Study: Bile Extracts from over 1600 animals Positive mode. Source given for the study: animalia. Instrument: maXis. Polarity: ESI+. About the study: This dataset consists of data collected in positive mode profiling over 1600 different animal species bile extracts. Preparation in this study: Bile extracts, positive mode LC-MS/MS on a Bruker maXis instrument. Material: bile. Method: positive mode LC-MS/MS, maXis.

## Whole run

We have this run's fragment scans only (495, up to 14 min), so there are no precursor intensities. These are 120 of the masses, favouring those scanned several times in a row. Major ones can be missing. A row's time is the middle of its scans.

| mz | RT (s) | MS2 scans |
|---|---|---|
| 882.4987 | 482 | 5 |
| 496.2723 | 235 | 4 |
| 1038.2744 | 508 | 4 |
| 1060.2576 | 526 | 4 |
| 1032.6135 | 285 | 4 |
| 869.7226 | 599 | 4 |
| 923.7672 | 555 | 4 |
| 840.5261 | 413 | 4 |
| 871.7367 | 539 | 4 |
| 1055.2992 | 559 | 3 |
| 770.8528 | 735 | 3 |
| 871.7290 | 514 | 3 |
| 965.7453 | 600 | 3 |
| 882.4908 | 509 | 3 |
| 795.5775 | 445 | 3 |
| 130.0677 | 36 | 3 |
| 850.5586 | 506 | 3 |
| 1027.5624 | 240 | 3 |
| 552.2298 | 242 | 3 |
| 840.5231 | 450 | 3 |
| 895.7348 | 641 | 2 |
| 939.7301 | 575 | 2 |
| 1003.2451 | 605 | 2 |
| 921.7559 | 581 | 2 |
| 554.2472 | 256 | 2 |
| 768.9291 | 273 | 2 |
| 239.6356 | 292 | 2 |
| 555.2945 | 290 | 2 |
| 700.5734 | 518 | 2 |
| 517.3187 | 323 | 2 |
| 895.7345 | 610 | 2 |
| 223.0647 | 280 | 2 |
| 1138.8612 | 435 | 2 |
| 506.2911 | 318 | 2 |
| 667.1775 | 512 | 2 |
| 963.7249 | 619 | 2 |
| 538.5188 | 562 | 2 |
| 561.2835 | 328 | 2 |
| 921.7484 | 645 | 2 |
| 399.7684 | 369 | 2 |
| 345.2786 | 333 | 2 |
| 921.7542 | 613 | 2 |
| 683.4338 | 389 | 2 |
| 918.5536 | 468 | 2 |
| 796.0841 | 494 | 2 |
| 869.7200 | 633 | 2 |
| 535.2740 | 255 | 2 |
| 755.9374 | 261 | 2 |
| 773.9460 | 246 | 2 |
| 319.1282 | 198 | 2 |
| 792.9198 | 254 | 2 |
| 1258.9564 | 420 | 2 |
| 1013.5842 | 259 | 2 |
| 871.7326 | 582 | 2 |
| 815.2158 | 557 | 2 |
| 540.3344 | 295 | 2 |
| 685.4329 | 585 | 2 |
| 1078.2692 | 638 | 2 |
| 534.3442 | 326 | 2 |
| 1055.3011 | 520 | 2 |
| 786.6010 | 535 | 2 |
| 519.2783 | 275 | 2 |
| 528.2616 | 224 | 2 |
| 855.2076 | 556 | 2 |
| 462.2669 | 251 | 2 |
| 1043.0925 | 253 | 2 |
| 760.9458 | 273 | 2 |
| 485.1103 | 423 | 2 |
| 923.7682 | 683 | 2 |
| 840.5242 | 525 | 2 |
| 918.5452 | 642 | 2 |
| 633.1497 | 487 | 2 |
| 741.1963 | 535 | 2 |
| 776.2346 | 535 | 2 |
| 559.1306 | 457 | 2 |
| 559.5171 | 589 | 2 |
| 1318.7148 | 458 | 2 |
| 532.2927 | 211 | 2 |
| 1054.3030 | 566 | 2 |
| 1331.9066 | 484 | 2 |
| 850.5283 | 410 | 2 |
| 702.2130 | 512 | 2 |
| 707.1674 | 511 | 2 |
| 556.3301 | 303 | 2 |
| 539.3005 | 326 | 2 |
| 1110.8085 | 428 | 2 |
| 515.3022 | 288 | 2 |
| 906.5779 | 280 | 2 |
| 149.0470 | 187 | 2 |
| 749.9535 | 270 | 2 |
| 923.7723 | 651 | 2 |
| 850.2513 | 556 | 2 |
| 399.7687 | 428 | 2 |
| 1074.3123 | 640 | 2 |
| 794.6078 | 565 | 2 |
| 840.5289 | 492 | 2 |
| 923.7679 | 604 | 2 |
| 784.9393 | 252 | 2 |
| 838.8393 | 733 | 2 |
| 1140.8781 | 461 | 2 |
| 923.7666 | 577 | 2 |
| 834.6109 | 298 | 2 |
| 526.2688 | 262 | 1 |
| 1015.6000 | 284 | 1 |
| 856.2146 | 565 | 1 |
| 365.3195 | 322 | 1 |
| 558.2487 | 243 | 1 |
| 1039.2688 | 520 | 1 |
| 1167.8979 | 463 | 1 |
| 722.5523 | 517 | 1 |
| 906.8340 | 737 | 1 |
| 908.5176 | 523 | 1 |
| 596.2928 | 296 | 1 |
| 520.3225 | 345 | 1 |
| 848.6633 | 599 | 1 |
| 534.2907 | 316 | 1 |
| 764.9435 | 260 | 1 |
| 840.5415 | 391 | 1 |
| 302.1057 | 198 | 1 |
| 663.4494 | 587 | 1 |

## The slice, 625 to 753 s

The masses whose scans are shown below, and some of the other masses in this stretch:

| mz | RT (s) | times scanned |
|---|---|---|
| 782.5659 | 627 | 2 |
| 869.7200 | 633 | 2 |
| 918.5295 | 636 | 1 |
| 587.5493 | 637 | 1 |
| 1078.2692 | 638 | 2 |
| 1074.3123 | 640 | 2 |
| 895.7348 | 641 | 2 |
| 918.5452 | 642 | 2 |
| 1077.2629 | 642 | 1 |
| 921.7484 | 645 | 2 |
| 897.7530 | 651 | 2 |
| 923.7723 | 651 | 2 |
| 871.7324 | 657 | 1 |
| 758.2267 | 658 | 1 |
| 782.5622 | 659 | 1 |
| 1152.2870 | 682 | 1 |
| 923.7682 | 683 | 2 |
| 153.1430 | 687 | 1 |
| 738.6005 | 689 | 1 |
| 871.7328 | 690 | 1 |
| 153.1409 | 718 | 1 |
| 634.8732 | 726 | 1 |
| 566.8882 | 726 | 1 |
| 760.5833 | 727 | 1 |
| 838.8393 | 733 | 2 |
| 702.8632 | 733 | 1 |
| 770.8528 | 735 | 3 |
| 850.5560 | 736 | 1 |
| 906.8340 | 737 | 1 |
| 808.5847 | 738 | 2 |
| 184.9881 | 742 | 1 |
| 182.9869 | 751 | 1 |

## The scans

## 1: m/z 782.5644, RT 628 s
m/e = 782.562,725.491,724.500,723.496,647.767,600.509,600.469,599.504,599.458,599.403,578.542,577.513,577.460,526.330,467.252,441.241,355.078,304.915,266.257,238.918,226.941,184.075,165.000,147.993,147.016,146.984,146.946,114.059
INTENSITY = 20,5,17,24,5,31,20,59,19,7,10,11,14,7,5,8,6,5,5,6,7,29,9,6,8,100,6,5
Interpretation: C42H82NNaO8P+; most likely C42H82NO8P as [M+Na]+. No structure assigned. Class: Glycerophospholipids.
Fragment ions: 146.946 = CHNaO5P+; 146.984 = C4H4O4P+; 184.075 = C12H10NO+; 467.252 = C23H41NaO6P+; 599.504 = C39H67O4+; 600.469 = C32H68NNaO5P+; 723.496 = C39H73NaO8P+ (loss of C3H9N); 782.562 = C42H82NNaO8P+ precursor

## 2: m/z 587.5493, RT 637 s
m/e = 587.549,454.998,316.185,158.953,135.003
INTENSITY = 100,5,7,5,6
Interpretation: Reads as inorganic or metal-containing ion. A better scan would help confirm this.

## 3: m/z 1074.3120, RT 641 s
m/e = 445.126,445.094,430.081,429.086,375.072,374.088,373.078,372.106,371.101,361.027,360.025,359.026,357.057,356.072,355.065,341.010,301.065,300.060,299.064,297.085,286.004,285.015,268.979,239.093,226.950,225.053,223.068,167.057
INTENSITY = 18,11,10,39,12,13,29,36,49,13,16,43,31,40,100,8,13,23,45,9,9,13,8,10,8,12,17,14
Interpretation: Reads as siloxane background ion.

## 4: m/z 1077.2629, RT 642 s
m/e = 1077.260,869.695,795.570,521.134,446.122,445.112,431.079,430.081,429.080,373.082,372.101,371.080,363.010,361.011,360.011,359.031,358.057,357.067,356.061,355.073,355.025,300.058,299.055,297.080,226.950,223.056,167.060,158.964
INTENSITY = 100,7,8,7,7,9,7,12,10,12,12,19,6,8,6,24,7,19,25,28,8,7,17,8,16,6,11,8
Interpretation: Reads as siloxane background ion. A better scan would help confirm this.

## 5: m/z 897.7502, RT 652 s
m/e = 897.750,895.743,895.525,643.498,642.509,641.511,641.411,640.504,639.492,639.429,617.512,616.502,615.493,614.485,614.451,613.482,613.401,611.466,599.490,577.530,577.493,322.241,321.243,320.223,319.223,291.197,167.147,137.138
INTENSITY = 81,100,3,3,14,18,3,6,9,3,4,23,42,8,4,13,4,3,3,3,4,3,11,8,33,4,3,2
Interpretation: Best ion formula, uncertain: C55H102NaO7+.
Fragment ions: 319.223 = C18H32NaO3+; 321.243 = C20H33O3+; 577.493 = C38H66NaO2+; 613.482 = C37H66NaO5+; 615.493 = C37H68NaO5+; 639.492 = C39H68NaO5+; 641.511 = C39H70NaO5+; 897.750 = C55H102NaO7+ precursor

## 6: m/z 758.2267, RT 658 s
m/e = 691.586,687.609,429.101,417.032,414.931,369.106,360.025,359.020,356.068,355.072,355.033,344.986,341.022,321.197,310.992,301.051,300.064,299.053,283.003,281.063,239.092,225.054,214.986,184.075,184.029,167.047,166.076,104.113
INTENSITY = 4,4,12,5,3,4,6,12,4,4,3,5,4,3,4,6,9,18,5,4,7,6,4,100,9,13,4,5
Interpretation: Reads as siloxane background ion. A better scan would help confirm this.

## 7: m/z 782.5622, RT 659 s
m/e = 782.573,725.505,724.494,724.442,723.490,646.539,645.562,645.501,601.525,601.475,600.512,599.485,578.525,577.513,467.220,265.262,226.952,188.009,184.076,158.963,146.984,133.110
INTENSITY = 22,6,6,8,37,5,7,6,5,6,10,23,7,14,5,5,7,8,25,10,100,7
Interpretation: Best ion formula, uncertain: C42H82NNaO8P+. A better scan would help confirm this.
Fragment ions: 146.984 = C4H4O4P+; 184.076 = C12H10NO+; 188.009 = C4H8NNaO4P+; 723.490 = C39H73NaO8P+ (loss of C3H9N); 725.505 = C39H75NaO8P+ (loss of C3H7N); 782.573 = C42H82NNaO8P+ precursor

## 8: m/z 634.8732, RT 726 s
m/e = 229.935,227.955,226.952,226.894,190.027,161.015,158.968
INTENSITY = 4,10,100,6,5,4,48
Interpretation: Reads as salt cluster ion.

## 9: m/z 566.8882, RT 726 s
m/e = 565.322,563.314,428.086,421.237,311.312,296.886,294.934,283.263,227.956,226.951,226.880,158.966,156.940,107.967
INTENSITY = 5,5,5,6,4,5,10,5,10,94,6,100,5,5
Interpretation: Reads as salt cluster ion.

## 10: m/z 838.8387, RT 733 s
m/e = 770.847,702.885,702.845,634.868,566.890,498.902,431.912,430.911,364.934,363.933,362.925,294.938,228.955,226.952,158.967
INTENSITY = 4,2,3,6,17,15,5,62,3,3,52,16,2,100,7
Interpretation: Reads as salt cluster ion.

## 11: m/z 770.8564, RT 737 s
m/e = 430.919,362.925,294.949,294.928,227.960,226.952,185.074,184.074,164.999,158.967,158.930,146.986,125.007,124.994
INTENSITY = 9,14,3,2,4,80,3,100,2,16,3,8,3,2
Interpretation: Reads as salt cluster ion. A better scan would help confirm this.

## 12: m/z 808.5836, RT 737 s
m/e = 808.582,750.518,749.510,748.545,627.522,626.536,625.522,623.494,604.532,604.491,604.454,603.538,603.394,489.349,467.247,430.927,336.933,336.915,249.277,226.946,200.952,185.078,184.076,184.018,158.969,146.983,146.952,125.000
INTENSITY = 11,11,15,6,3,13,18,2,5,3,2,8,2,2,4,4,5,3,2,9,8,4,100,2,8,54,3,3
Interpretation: Tentatively the lipid PC 38:5 (C46H82NO8P, [M+H]+). A better scan would help confirm this.
Fragment ions: 146.983 = C4H4O4P+; 158.969 = CH4O7P+; 184.076 = C12H10NO+; 604.532 = C38H70NO4+; 749.510 = C43H74O8P+ (loss of C3H9N); 750.518 = C43H75O8P+•; 808.582 = C46H83NO8P+ precursor

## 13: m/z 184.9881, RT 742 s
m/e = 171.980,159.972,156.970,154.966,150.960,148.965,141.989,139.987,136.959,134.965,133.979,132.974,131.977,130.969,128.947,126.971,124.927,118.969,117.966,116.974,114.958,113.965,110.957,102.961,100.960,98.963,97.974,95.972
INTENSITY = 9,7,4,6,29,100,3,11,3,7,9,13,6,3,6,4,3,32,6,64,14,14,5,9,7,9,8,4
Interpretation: Reads as inorganic or metal-containing ion.

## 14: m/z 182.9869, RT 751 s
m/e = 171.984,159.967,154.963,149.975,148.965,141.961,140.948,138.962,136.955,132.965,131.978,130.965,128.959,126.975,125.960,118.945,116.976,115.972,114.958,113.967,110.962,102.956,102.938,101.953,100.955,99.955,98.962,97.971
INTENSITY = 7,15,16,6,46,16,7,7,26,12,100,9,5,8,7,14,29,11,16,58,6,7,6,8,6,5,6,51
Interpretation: Reads as inorganic or metal-containing ion.

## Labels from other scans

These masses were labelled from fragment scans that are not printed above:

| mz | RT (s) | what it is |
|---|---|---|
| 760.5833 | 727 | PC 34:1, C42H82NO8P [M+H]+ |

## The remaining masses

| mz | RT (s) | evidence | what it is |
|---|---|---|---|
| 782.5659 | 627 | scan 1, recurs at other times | probably C42H82NO8P [M+Na]+ (perhaps background, or a peak's tail) |
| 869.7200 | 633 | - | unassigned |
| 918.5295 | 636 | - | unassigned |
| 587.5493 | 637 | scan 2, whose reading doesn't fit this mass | unassigned |
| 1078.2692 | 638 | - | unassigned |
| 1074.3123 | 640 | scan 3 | probably a siloxane background ion |
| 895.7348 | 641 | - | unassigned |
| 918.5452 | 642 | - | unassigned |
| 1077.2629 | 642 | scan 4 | probably a siloxane background ion |
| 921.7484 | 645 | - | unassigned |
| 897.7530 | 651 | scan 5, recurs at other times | tentatively C55H102NaO7+ (perhaps background, or a peak's tail) |
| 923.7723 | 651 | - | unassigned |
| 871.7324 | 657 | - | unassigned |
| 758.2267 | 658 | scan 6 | probably a siloxane background ion |
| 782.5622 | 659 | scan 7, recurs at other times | tentatively C42H82NNaO8P+ (perhaps background, or a peak's tail) |
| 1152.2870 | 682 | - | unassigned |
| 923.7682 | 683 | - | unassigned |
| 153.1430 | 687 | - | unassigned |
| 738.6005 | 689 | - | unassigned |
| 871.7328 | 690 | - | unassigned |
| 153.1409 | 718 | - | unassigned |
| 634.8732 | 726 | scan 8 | probably a salt cluster ion |
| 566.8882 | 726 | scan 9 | probably a salt cluster ion |
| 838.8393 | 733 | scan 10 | probably a salt cluster ion |
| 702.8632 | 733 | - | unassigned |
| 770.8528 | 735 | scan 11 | probably a salt cluster ion |
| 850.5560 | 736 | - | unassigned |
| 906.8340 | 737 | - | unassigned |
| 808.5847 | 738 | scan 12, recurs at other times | tentatively PC 38:5, C46H82NO8P [M+H]+ (perhaps background, or a peak's tail) |
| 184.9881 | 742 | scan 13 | probably an inorganic or metal-containing ion |
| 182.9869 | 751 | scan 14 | probably an inorganic or metal-containing ion |